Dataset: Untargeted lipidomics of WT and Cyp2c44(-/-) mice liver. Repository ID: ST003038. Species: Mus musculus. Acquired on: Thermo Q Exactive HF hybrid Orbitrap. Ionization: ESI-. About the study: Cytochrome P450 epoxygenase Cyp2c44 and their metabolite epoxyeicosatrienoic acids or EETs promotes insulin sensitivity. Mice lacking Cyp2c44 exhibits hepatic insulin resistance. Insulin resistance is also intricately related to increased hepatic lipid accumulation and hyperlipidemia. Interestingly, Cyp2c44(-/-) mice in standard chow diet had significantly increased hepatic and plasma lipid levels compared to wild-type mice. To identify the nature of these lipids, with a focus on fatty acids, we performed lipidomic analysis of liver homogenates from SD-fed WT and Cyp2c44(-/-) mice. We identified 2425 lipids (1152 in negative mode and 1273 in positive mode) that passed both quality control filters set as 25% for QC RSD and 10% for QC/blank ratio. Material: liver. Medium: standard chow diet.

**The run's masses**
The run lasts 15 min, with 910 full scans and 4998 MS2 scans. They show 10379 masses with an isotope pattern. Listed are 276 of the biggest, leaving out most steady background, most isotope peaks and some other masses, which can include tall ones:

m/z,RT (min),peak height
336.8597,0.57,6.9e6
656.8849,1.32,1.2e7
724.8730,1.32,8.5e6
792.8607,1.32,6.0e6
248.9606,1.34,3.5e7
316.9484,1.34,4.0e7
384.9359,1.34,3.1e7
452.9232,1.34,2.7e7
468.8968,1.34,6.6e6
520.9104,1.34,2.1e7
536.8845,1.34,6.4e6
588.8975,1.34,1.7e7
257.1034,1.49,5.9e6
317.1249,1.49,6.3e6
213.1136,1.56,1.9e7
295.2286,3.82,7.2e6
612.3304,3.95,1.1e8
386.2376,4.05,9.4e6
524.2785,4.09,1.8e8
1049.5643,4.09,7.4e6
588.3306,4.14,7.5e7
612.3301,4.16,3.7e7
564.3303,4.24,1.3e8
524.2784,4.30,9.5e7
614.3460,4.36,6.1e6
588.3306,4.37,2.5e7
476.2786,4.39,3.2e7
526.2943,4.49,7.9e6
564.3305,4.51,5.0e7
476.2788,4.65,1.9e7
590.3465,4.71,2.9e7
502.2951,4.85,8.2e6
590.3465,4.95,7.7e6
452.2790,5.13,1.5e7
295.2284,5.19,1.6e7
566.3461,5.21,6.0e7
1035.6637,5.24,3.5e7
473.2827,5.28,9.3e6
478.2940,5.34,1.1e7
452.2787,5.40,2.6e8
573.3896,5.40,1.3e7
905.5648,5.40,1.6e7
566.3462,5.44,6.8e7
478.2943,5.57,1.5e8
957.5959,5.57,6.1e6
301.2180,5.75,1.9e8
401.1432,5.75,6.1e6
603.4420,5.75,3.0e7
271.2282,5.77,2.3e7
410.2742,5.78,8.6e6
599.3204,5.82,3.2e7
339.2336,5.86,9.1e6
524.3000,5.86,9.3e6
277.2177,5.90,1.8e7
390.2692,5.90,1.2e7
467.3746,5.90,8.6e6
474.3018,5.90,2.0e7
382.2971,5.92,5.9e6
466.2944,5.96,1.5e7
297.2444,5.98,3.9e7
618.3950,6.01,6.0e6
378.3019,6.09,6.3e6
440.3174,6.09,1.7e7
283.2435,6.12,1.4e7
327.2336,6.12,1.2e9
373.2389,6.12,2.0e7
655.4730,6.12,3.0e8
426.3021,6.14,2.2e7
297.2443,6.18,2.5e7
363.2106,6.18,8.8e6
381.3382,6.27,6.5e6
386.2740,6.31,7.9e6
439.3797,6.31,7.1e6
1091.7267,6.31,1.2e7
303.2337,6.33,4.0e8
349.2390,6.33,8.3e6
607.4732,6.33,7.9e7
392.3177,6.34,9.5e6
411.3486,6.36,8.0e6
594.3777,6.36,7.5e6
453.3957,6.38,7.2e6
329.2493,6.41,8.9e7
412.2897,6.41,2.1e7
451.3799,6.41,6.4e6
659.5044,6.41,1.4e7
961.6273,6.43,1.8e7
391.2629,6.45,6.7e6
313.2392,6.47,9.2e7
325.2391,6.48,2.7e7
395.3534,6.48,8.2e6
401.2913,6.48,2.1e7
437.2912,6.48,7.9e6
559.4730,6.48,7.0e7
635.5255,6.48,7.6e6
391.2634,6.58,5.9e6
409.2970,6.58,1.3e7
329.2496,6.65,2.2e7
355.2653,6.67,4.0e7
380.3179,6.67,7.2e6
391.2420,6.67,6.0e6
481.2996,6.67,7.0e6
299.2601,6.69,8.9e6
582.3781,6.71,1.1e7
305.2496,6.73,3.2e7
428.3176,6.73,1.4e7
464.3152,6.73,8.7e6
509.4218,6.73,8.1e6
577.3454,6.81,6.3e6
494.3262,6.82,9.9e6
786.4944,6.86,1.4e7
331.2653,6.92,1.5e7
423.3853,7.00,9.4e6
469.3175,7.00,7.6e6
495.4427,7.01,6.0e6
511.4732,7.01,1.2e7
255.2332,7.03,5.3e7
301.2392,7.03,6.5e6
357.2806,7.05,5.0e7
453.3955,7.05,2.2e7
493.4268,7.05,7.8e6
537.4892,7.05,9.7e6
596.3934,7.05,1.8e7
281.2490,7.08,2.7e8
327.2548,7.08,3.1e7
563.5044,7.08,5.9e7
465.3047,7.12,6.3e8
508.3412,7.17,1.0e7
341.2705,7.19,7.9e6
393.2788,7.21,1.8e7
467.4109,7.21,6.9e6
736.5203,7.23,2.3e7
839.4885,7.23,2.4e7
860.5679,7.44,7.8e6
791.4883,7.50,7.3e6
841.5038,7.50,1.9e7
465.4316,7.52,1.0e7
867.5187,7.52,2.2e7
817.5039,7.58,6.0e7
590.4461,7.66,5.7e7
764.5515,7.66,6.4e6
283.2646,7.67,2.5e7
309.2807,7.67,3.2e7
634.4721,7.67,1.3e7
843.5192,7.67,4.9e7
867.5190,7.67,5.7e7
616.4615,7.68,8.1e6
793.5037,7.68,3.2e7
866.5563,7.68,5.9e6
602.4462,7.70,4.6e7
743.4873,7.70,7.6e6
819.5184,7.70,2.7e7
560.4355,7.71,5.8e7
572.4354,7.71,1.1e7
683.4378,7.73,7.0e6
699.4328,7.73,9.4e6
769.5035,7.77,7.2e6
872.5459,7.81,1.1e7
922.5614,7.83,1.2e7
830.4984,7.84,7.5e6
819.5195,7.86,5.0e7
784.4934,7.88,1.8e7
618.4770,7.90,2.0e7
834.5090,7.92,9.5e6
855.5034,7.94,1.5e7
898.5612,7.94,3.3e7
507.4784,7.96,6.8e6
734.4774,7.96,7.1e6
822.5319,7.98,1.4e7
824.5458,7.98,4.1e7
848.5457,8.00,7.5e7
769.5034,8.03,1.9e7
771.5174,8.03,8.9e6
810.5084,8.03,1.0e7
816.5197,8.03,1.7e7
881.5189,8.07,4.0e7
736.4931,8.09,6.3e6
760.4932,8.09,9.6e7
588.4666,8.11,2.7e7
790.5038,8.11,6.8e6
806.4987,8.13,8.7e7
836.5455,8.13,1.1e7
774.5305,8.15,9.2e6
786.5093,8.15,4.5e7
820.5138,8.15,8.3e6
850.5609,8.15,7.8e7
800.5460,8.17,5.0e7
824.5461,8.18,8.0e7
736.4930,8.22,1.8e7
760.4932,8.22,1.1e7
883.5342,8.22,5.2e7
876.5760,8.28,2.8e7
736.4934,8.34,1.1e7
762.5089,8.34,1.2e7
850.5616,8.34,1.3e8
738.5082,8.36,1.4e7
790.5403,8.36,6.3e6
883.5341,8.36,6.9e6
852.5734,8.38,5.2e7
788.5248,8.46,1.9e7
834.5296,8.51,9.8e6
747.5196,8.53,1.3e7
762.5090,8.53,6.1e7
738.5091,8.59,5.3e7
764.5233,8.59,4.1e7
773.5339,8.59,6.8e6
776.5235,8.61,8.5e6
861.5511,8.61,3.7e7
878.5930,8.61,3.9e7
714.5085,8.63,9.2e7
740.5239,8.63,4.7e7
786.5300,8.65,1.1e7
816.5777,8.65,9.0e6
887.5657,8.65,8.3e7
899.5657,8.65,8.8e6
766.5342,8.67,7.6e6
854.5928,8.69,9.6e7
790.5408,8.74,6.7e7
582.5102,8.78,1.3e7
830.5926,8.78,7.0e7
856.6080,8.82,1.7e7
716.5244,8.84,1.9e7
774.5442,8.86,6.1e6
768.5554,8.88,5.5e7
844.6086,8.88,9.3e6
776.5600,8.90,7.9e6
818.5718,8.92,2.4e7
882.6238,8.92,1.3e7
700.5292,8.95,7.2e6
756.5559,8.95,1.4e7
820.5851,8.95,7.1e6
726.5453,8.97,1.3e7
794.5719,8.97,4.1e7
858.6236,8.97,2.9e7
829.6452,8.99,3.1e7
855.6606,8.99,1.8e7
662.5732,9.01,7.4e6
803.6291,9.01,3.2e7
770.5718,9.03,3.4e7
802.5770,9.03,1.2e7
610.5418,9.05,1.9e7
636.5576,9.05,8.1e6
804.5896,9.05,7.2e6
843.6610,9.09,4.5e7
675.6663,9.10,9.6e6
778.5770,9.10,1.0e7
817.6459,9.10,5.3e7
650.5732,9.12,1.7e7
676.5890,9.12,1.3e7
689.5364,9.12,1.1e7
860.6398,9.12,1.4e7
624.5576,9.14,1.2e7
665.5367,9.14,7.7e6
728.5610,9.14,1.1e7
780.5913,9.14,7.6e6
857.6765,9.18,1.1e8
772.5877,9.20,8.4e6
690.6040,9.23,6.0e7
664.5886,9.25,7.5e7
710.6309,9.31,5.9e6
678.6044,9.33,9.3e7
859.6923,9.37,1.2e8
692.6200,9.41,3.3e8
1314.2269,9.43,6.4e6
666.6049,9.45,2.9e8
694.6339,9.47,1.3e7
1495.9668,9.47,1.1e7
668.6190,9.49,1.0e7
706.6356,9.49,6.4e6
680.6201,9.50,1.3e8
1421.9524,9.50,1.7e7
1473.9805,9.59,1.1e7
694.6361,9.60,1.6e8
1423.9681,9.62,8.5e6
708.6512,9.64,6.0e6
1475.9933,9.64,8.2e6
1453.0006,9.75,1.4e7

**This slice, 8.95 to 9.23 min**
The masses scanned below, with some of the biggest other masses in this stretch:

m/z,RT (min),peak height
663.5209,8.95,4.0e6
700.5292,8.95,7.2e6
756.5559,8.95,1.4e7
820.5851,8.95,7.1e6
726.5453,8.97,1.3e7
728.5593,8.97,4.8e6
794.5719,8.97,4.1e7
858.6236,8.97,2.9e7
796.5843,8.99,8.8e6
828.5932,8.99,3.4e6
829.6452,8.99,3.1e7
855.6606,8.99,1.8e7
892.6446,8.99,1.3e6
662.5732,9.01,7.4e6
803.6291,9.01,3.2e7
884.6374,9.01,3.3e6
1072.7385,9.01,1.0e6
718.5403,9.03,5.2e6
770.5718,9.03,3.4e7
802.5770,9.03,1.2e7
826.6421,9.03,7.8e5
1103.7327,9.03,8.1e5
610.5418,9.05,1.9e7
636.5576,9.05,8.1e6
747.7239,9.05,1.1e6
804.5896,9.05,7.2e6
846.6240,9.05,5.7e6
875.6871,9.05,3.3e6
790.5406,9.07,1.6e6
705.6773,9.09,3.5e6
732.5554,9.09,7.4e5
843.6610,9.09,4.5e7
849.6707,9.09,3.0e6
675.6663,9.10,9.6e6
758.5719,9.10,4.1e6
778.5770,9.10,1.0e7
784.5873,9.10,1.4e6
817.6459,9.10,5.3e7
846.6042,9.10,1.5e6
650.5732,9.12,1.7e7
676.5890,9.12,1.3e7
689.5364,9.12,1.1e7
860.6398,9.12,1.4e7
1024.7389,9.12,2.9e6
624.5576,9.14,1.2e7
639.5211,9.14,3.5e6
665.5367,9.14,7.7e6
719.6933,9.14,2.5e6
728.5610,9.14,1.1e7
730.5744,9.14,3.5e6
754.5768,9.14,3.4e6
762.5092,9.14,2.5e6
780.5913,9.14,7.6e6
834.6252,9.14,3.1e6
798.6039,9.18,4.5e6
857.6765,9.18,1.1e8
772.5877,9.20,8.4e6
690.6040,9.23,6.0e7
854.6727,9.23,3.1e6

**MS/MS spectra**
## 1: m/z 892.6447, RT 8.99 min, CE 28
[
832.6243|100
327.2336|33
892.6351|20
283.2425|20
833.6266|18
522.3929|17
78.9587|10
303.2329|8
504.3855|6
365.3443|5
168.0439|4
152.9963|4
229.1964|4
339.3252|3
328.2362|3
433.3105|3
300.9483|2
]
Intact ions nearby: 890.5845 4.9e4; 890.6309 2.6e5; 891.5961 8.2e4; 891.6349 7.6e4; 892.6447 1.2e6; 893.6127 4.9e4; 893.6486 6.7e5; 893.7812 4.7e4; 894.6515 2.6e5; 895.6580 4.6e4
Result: Likely the lipid PC O-42:6 (C50H90NO7P, [M+HCOO]-).
Peak assignments:
m/z 78.9587 O3P-
m/z 152.9963 C3H6O5P-
m/z 168.0439 C4H11NO4P-
m/z 283.2425 C21H31-
m/z 303.2329 C20H31O2-
m/z 327.2336 C22H31O2-
m/z 365.3443 C24H45O2-
m/z 522.3929 C27H57NO6P-
m/z 832.6243 C49H87NO7P- (loss of C2H4O2)
m/z 892.6351 C51H91NO9P- (precursor)

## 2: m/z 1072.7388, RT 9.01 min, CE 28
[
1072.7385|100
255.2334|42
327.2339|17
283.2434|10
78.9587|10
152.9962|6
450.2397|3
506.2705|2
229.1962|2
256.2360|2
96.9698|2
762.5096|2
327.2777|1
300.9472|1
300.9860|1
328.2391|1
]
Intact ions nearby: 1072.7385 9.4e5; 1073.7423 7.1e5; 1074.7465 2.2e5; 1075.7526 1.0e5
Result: Ion C65H103NO9P-, likely [M-H]- of C65H104NO9P; structure open. Class: Glycerophospholipids.
Peak assignments:
m/z 78.9587 O3P-
m/z 96.9698 H2O4P-
m/z 152.9962 C3H6O5P-
m/z 229.1962 C17H25-
m/z 255.2334 C16H31O2-
m/z 283.2434 C21H31-
m/z 327.2339 C22H31O2-
m/z 1072.7385 C65H103NO9P- (precursor)

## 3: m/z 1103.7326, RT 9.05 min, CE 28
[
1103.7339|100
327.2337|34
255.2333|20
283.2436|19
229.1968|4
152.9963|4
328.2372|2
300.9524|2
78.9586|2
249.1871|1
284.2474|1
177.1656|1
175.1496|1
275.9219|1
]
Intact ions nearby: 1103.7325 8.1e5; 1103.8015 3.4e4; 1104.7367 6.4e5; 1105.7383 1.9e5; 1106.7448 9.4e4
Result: [M-H]- of C66H105O11P; a weak lead is CCC=CCC=CCC=CCC=CCC=CCC=CCCC(=O)OCC(COP(=O)(O)OCC(CO)OC(=O)CCCCCCCCCCCCCCC)OC(=O)CCC=CCC=CCC=CCC=CCC=CCC=CCC or something close to it. Class: Glycerophospholipids.
Peak assignments:
m/z 78.9586 O3P-
m/z 152.9963 C3H6O5P-
m/z 229.1968 C17H25-
m/z 249.1871 C16H25O2-
m/z 255.2333 C16H31O2-
m/z 283.2436 C21H31-
m/z 327.2337 C22H31O2-
m/z 1103.7339 C66H104O11P- (precursor)
Chance of each structure for C66H105O11P [M-H]-:
CCC=CCC=CCC=CCC=CCC=CCC=CCCC(=O)OCC(COP(=O)(O)OCC(CO)OC(=O)CCCCCCCCCCCCCCC)OC(=O)CCC=CCC=CCC=CCC=CCC=CCC=CCC: 0.42
CCC=CCC=CCC=CCC=CCC=CCC=CCCC(=O)OC(CO)COP(=O)(O)OCC(COC(=O)CCCCCCCCCCCCCCC)OC(=O)CCC=CCC=CCC=CCC=CCC=CCC=CCC: 0.19
CCC=CCC=CCC=CCC=CCC=CCC=CCCC(=O)OCC(COP(=O)(O)OCC(CO)OC(=O)CCCCCCCC=CCC=CCC=CCC)OC(=O)CCCCCCCCCC=CCC=CCC=CCC: 0.10
CCC=CCC=CCC=CCC=CCC=CCC=CCCC(=O)OC(COC(=O)CCCC=CCC=CCC=CCC=CCC=CCC)COP(=O)(O)OCC(CO)OC(=O)CCCCCCCC=CCCCCCCCC: 0.04
CCC=CCC=CCC=CCC=CCC=CCC=CCCC(=O)OC(COC(=O)CCCCCCCC=CCCCCCCCC)COP(=O)(O)OCC(CO)OC(=O)CCCC=CCC=CCC=CCC=CCC=CCC: 0.03
none of these: 0.22

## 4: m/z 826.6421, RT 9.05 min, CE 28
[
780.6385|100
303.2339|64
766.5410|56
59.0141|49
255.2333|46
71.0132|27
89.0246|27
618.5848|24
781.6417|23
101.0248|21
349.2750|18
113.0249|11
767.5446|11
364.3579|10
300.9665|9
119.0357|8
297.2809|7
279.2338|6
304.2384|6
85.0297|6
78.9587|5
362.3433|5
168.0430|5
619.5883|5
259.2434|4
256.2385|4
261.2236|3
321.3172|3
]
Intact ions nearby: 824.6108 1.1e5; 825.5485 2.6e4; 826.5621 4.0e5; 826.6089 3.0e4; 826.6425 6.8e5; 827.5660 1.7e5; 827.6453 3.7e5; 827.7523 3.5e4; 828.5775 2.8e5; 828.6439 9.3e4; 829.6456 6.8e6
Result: Ion formula C47H88NO10-; adduct and structure open.
Peak assignments:
m/z 59.0141 C2H3O2-
m/z 71.0132 C3H3O2-
m/z 85.0297 C4H5O2-
m/z 89.0246 C3H5O3-
m/z 101.0248 C4H5O3-
m/z 113.0249 C5H5O3-
m/z 119.0357 C4H7O4-
m/z 255.2333 C16H31O2-
m/z 259.2434 C19H31-
m/z 279.2338 C18H31O2-
m/z 297.2809 C19H37O2-
m/z 303.2339 C20H31O2-
m/z 349.2750 C22H37O3-
m/z 362.3433 C24H44NO-
m/z 364.3579 C24H46NO-
m/z 618.5848 C40H76NO3-
m/z 780.6385 C46H86NO8- (loss of CH2O2)

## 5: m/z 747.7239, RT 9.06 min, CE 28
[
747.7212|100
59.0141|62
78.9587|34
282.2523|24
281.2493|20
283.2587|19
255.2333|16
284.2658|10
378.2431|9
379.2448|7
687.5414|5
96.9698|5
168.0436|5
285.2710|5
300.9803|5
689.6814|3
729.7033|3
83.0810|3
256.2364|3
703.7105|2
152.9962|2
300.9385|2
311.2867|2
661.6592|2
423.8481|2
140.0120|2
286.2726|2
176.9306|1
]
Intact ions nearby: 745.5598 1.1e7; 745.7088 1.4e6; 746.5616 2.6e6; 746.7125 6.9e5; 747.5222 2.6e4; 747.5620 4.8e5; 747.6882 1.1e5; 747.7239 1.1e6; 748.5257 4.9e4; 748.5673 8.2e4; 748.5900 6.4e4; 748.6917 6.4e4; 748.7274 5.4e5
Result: Ion formula C49H95O4-; adduct and structure open. This scan alone may not settle the call.

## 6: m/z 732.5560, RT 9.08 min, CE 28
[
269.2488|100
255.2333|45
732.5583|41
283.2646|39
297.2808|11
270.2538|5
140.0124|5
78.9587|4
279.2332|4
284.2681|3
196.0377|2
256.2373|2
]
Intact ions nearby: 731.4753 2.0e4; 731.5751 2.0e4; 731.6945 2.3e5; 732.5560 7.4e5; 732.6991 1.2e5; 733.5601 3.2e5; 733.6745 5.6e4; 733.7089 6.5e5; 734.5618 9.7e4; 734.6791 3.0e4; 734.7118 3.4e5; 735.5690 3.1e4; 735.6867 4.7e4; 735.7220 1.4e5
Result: Lipid: PE 17:0_18:0 (C40H80NO8P, [M-H]-).
Peak assignments:
m/z 78.9587 O3P-
m/z 140.0124 C2H7NO4P-
m/z 255.2333 C16H31O2-
m/z 269.2488 C17H33O2-
m/z 283.2646 C18H35O2-
m/z 297.2808 C19H37O2-
m/z 732.5583 C40H79NO8P- (precursor)

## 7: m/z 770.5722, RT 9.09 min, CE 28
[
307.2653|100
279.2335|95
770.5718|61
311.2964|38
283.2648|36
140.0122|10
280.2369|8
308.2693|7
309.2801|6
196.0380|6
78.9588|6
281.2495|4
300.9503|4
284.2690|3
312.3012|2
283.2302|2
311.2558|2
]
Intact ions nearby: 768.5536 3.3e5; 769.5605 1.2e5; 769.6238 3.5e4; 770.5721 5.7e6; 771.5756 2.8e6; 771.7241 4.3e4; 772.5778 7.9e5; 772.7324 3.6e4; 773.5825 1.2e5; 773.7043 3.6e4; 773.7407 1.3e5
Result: PE 38:2, C43H82NO8P, [M-H]-; phosphatidylethanolamine by its class-specific fragments.
Peak assignments:
m/z 78.9588 O3P-
m/z 140.0122 C2H7NO4P-
m/z 196.0380 C5H11NO5P-
m/z 279.2335 C18H31O2-
m/z 281.2495 C18H33O2-
m/z 283.2648 C18H35O2-
m/z 307.2653 C20H35O2-
m/z 309.2801 C20H37O2-
m/z 311.2964 C20H39O2-
m/z 770.5718 C43H81NO8P- (precursor)

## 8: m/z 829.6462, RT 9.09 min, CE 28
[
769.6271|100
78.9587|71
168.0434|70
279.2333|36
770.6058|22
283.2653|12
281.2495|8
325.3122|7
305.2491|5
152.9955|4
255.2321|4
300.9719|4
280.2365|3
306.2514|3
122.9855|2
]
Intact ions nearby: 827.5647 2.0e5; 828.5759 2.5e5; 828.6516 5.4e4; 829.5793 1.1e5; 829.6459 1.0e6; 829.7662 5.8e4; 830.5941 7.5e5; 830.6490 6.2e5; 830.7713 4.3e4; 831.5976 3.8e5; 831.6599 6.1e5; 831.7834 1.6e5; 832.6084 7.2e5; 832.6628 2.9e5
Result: Level 3: SM 40:2;O2 | C45H89N2O6P | [M+HCOO]-. Only the total of carbons and double bonds is known.
Peak assignments:
m/z 78.9587 O3P-
m/z 152.9955 C3H6O5P-
m/z 168.0434 C4H11NO4P-
m/z 279.2333 C18H31O2-
m/z 281.2495 C18H33O2-
m/z 283.2653 C18H35O2-
m/z 305.2491 C20H33O2-
m/z 325.3122 C21H41O2-
m/z 769.6271 C44H86N2O6P- (loss of C2H4O2)
m/z 770.6058 C44H85NO7P- (loss of C2H5NO)

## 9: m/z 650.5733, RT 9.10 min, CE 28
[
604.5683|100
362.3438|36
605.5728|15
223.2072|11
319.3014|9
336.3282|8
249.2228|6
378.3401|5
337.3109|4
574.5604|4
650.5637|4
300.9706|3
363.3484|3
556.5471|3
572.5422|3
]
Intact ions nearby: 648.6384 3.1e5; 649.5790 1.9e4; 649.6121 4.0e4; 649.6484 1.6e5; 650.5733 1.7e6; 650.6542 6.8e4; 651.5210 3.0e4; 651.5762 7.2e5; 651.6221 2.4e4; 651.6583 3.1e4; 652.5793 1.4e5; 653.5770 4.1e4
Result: Ion formula C40H76NO5-; adduct and structure open. Class: Sphingolipids.
Peak assignments:
m/z 223.2072 C15H27O-
m/z 249.2228 C17H29O-
m/z 319.3014 C22H39O-
m/z 336.3282 C22H42NO-
m/z 337.3109 C22H41O2-
m/z 362.3438 C24H44NO-
m/z 604.5683 C39H74NO3- (loss of CH2O2)

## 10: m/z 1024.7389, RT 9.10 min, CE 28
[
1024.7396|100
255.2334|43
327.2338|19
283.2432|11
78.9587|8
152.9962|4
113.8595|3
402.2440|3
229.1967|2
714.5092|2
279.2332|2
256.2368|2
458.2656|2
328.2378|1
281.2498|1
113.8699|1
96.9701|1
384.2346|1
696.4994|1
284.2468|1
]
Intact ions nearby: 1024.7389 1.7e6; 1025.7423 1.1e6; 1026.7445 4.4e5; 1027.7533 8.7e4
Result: Ion C61H103NO9P-, likely [M-H]- of C61H104NO9P; structure open. Class: Glycerophospholipids.
Peak assignments:
m/z 78.9587 O3P-
m/z 152.9962 C3H6O5P-
m/z 229.1967 C17H25-
m/z 255.2334 C16H31O2-
m/z 279.2332 C18H31O2-
m/z 283.2432 C21H31-
m/z 327.2338 C22H31O2-
m/z 402.2440 C27H32NO2-
m/z 1024.7396 C61H103NO9P- (precursor)
Chance of each structure for C61H104NO9P [M-H]-:
CCC=CCC=CCC=CCC=CCC=CCC=CCCC(=O)OC(COC(=O)CCCCCCCCCCCCCCC)COP(=O)(O)OCCNC(=O)CCCCCCCC=CCC=CCCCCC: 0.44
CCC=CCC=CCC=CCC=CCC=CCC=CCCC(=O)OCC(COP(=O)(O)OCCNC(=O)CCCCCCCC=CCC=CCCCCC)OC(=O)CCCCCCCCCCCCCCC: 0.21
none of these: 0.35

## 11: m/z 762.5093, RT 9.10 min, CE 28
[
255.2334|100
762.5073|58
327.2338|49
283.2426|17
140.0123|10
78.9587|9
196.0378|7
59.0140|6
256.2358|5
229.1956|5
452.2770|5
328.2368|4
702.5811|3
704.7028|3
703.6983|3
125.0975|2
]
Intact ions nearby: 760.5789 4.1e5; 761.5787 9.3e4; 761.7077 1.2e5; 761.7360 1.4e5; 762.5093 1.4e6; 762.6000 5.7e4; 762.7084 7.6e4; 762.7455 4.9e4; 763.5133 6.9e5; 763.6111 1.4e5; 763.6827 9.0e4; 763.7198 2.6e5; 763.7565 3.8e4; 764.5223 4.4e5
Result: The fragments point to phosphatidylethanolamine: PE 16:0_22:6, C43H74NO8P, [M-H]-.
Peak assignments:
m/z 59.0140 C2H3O2-
m/z 78.9587 O3P-
m/z 140.0123 C2H7NO4P-
m/z 196.0378 C5H11NO5P-
m/z 229.1956 C17H25-
m/z 255.2334 C16H31O2-
m/z 283.2426 C21H31-
m/z 327.2338 C22H31O2-
m/z 762.5073 C43H73NO8P- (precursor)

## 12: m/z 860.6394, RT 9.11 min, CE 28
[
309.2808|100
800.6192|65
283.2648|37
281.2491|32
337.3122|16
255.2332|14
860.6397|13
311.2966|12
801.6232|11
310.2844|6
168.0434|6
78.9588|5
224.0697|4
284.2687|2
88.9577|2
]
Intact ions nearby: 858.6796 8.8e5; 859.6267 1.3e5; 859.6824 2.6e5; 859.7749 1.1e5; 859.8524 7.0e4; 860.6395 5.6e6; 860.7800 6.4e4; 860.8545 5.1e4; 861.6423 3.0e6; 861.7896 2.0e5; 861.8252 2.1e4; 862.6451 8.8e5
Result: Fragments are those of a phosphatidylcholine. Mass fits PC 38:1, C46H90NO8P, as [M+HCOO]-. Sum composition; the individual chains are not resolved.
Peak assignments:
m/z 78.9588 O3P-
m/z 168.0434 C4H11NO4P-
m/z 255.2332 C16H31O2-
m/z 281.2491 C18H33O2-
m/z 283.2648 C18H35O2-
m/z 309.2808 C20H37O2-
m/z 311.2966 C20H39O2-
m/z 337.3122 C22H41O2-
m/z 800.6192 C45H87NO8P- (loss of C2H4O2)
m/z 860.6397 C47H91NO10P- (precursor)

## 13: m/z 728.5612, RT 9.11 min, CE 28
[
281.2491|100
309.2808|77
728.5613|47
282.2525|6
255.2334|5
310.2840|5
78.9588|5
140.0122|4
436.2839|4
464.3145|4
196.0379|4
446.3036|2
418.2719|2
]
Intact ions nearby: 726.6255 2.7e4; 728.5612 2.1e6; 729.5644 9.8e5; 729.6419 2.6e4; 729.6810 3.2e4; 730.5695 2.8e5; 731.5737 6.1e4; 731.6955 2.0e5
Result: [M-H]- of PE O-36:2, C41H80NO7P.
Peak assignments:
m/z 78.9588 O3P-
m/z 140.0122 C2H7NO4P-
m/z 255.2334 C16H31O2-
m/z 281.2491 C18H33O2-
m/z 309.2808 C20H37O2-
m/z 728.5613 C41H79NO7P- (precursor)

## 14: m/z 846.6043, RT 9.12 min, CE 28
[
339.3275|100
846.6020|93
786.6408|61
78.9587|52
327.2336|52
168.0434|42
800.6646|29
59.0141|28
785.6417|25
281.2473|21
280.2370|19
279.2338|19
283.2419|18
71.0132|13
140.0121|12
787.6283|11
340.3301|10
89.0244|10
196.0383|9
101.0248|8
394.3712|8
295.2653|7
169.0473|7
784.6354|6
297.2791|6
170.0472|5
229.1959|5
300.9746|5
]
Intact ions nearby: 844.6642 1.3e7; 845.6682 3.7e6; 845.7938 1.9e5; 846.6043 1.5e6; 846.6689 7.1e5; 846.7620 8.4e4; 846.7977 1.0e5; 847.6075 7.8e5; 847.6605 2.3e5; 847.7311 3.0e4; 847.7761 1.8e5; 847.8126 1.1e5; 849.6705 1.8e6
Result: Fragments are those of a phosphatidylethanolamine. Mass fits PE 22:0_22:6, C49H86NO8P, as [M-H]-. Double-bond positions are not determined.
Peak assignments:
m/z 59.0141 C2H3O2-
m/z 71.0132 C3H3O2-
m/z 78.9587 O3P-
m/z 89.0244 C3H5O3-
m/z 101.0248 C4H5O3-
m/z 140.0121 C2H7NO4P-
m/z 168.0434 C4H11NO4P-
m/z 196.0383 C5H11NO5P-
m/z 229.1959 C17H25-
m/z 279.2338 C18H31O2-
m/z 295.2653 C19H35O2-
m/z 327.2336 C22H31O2-
m/z 339.3275 C22H43O2-
m/z 394.3712 C25H48NO2-
m/z 846.6020 C49H85NO8P- (precursor)

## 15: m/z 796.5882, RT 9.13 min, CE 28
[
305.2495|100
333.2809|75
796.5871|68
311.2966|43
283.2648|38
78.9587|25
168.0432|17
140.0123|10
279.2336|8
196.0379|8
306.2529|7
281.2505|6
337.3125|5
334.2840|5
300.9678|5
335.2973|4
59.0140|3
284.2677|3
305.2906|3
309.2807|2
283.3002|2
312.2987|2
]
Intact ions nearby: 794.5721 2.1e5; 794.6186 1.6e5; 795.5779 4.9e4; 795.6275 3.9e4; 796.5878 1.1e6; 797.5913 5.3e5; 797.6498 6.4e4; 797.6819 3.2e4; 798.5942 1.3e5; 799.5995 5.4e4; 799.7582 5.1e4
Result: Level 3: PE 40:3 | C45H84NO8P | [M-H]-.
Peak assignments:
m/z 78.9587 O3P-
m/z 140.0123 C2H7NO4P-
m/z 168.0432 C4H11NO4P-
m/z 196.0379 C5H11NO5P-
m/z 279.2336 C18H31O2-
m/z 283.2648 C18H35O2-
m/z 305.2495 C20H33O2-
m/z 311.2966 C20H39O2-
m/z 333.2809 C22H37O2-
m/z 335.2973 C22H39O2-
m/z 337.3125 C22H41O2-
m/z 796.5871 C45H83NO8P- (precursor)

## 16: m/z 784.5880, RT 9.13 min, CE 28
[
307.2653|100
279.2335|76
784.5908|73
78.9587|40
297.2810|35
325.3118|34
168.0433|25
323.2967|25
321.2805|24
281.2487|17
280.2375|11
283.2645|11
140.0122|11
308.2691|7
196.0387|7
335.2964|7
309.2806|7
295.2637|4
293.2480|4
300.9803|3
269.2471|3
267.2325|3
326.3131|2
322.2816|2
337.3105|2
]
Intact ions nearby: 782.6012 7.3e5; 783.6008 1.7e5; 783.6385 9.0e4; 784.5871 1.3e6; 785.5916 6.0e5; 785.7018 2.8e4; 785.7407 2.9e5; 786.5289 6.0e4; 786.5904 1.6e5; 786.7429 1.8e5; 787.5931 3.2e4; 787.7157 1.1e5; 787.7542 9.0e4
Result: PE 39:2, C44H84NO8P, [M-H]-; phosphatidylethanolamine by its class-specific fragments.
Peak assignments:
m/z 78.9587 O3P-
m/z 140.0122 C2H7NO4P-
m/z 168.0433 C4H11NO4P-
m/z 196.0387 C5H11NO5P-
m/z 279.2335 C18H31O2-
m/z 281.2487 C18H33O2-
m/z 283.2645 C18H35O2-
m/z 295.2637 C19H35O2-
m/z 297.2810 C19H37O2-
m/z 307.2653 C20H35O2-
m/z 309.2806 C20H37O2-
m/z 321.2805 C21H37O2-
m/z 323.2967 C21H39O2-
m/z 325.3118 C21H41O2-
m/z 335.2964 C22H39O2-
m/z 784.5908 C44H83NO8P- (precursor)

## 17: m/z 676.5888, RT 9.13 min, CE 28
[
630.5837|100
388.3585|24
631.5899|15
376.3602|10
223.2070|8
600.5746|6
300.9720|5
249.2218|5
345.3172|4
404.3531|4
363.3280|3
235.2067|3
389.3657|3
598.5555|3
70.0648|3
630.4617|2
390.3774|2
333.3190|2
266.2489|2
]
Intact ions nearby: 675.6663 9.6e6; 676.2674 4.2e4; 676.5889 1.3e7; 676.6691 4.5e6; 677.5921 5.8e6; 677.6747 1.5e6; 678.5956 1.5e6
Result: Ion formula C42H78NO5-; adduct and structure open. Class: Sphingolipids.
Peak assignments:
m/z 223.2070 C15H27O-
m/z 249.2218 C17H29O-
m/z 345.3172 C24H41O-
m/z 376.3602 C25H46NO-
m/z 388.3585 C26H46NO-
m/z 600.5746 C40H74NO2- (loss of C2H4O3)
m/z 630.5837 C41H76NO3- (loss of CH2O2)

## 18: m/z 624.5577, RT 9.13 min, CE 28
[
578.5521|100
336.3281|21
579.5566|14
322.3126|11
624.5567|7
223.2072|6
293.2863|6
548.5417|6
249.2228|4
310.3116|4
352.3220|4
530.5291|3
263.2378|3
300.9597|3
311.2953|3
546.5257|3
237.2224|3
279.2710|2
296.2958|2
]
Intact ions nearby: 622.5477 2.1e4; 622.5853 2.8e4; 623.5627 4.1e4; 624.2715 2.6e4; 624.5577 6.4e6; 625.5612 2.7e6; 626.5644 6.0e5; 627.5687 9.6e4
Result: Ion formula C38H74NO5-; adduct and structure open. Class: Sphingolipids.
Peak assignments:
m/z 223.2072 C15H27O-
m/z 249.2228 C17H29O-
m/z 293.2863 C20H37O-
m/z 310.3116 C20H40NO-
m/z 322.3126 C21H40NO-
m/z 336.3281 C22H42NO-
m/z 352.3220 C22H42NO2-
m/z 548.5417 C36H70NO2- (loss of C2H4O3)
m/z 578.5521 C37H72NO3- (loss of CH2O2)
m/z 624.5567 C38H74NO5- (precursor)

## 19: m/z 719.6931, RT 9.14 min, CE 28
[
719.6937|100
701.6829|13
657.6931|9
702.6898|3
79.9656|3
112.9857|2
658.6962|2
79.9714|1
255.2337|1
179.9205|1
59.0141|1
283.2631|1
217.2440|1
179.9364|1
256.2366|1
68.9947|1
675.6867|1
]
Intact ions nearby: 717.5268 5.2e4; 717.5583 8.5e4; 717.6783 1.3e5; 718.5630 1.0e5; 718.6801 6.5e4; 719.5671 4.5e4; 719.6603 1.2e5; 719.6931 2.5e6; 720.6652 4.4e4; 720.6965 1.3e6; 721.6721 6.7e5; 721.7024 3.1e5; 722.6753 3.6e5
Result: Ion C47H91O4-, likely [M-H]- of C47H92O4; structure open. Class: Fatty Acyls.
Peak assignments:
m/z 59.0141 C2H3O2-
m/z 255.2337 C16H31O2-
m/z 657.6931 C46H89O- (loss of CH2O3)
m/z 701.6829 C47H89O3- (loss of H2O)
m/z 719.6937 C47H91O4- (precursor)
Chance of each structure for C47H92O4 [M-H]-:
heptatetracontanedioic acid, O=C(O)CCCCCCCCCCCCCCCCCCCCCCCCCCCCCCCCCCCCCCCCCCCCCC(=O)O: 0.14
2,2-bis(18-methylnonadecyl)heptanedioic acid, CC(C)CCCCCCCCCCCCCCCCCC(CCCCCCCCCCCCCCCCCC(C)C)(CCCCC(=O)O)C(=O)O: 0.08
none of these: 0.78

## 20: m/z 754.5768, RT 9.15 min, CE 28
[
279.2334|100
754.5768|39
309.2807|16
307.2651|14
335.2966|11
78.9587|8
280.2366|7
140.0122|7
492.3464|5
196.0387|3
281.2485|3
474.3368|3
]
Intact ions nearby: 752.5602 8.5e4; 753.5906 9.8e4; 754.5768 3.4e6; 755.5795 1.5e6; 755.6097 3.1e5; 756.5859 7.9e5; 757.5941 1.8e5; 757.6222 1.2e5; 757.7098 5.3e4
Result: Likely the lipid PE O-38:3 (C43H82NO7P, [M-H]-).
Peak assignments:
m/z 78.9587 O3P-
m/z 140.0122 C2H7NO4P-
m/z 279.2334 C18H31O2-
m/z 307.2651 C20H35O2-
m/z 309.2807 C20H37O2-
m/z 335.2966 C22H39O2-
m/z 492.3464 C25H51NO6P-
m/z 754.5768 C43H81NO7P- (precursor)

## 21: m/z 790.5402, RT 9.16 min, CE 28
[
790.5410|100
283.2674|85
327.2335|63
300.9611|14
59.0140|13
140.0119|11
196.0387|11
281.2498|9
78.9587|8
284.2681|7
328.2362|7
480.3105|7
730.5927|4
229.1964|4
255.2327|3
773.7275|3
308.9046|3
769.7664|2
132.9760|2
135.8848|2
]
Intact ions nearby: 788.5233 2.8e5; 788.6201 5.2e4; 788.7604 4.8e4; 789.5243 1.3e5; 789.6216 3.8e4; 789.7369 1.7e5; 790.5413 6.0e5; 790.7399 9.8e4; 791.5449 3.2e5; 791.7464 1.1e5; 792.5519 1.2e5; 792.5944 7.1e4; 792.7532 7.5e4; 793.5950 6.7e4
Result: Ion formula C45H77NO8P-; adduct and structure open. Class: Glycerophospholipids.
Peak assignments:
m/z 59.0140 C2H3O2-
m/z 78.9587 O3P-
m/z 140.0119 C2H7NO4P-
m/z 196.0387 C5H11NO5P-
m/z 229.1964 C17H25-
m/z 281.2498 C18H33O2-
m/z 327.2335 C22H31O2-
m/z 480.3105 C23H47NO7P-
m/z 790.5410 C45H77NO8P- (precursor)

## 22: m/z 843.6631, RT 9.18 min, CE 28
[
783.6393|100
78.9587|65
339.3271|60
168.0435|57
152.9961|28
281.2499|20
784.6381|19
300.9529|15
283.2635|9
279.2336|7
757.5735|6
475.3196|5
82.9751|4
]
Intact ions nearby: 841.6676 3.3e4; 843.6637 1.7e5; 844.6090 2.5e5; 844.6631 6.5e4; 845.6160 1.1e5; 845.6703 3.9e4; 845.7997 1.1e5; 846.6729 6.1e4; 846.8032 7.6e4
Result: Lipid: SM 41:2;O2 (C46H91N2O6P, [M+HCOO]-).
Peak assignments:
m/z 78.9587 O3P-
m/z 152.9961 C3H6O5P-
m/z 168.0435 C4H11NO4P-
m/z 279.2336 C18H31O2-
m/z 281.2499 C18H33O2-
m/z 339.3271 C22H43O2-
m/z 475.3196 C25H48O6P-
m/z 757.5735 C43H82O8P- (loss of C4H10N2)
m/z 783.6393 C45H88N2O6P- (loss of C2H4O2)

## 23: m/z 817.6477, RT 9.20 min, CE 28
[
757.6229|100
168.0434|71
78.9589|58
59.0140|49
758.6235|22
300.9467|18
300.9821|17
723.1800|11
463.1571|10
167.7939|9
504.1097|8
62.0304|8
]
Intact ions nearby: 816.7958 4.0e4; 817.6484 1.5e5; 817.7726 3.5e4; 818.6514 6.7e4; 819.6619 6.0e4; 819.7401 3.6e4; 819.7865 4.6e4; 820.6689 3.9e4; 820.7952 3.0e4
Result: Fragments are those of a sphingomyelin. Mass fits SM 39:1;O2, C44H89N2O6P, as [M+HCOO]-. Only the total of carbons and double bonds is known.
Peak assignments:
m/z 59.0140 C2H3O2-
m/z 78.9589 O3P-
m/z 168.0434 C4H11NO4P-
m/z 757.6229 C43H86N2O6P- (loss of C2H4O2)

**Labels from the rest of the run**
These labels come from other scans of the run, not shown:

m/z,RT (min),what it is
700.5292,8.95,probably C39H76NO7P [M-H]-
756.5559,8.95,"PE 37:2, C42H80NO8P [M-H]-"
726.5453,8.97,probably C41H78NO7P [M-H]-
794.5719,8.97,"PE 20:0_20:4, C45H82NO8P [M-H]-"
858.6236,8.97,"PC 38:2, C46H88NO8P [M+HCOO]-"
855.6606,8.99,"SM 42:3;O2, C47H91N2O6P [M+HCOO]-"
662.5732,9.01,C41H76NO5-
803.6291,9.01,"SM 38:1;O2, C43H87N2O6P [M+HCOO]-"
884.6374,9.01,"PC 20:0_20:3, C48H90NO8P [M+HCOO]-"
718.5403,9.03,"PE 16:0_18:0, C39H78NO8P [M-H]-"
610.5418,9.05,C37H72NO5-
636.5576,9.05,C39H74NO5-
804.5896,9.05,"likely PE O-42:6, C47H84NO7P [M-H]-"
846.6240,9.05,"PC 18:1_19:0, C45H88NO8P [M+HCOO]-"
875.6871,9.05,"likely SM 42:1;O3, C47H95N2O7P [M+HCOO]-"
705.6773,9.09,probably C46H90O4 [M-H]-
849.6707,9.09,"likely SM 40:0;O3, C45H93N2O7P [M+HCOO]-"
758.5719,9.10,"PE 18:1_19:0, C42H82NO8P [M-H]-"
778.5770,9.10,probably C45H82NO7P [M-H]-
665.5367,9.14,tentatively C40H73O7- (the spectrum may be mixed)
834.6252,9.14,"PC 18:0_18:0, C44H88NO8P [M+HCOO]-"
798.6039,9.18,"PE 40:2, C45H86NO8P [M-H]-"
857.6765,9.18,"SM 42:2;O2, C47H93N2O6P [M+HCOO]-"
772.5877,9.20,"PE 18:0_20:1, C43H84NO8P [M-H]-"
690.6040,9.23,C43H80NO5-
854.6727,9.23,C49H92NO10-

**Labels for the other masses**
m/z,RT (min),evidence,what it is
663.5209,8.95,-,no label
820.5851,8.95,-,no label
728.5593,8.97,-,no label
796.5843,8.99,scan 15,"PE 40:3, C45H84NO8P [M-H]-"
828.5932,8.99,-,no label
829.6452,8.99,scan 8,"SM 40:2;O2, C45H89N2O6P [M+HCOO]-"
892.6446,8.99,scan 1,"likely PC O-42:6, C50H90NO7P [M+HCOO]-"
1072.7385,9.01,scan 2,probably C65H104NO9P [M-H]-
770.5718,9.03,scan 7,"PE 38:2, C43H82NO8P [M-H]-"
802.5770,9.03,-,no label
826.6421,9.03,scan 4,C47H88NO10-
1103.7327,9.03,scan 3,"tentatively CCC=CCC=CCC=CCC=CCC=CCC=CCCC(=O)OCC(COP(=O)(O)OCC(CO)OC(=O)CCCCCCCCCCCCCCC)OC(=O)CCC=CCC=CCC=CCC=CCC=CCC=CCC or an isomer, C66H105O11P [M-H]-"
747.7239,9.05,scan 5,probably C49H95O4-
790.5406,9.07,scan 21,C45H77NO8P-
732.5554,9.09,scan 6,"PE 17:0_18:0, C40H80NO8P [M-H]-"
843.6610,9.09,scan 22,"SM 41:2;O2, C46H91N2O6P [M+HCOO]-"
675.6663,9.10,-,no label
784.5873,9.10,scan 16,"PE 39:2, C44H84NO8P [M-H]-"
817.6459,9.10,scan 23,"SM 39:1;O2, C44H89N2O6P [M+HCOO]-"
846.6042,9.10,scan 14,"PE 22:0_22:6, C49H86NO8P [M-H]-"
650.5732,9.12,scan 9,C40H76NO5-
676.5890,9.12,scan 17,C42H78NO5-
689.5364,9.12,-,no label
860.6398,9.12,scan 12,"PC 38:1, C46H90NO8P [M+HCOO]-"
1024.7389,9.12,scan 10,probably C61H104NO9P [M-H]-
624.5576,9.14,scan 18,C38H74NO5-
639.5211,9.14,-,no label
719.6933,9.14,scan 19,probably C47H92O4 [M-H]-
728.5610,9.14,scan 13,"PE O-36:2, C41H80NO7P [M-H]-"
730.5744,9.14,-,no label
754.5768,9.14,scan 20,"likely PE O-38:3, C43H82NO7P [M-H]-"
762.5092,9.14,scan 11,"PE 16:0_22:6, C43H74NO8P [M-H]-"
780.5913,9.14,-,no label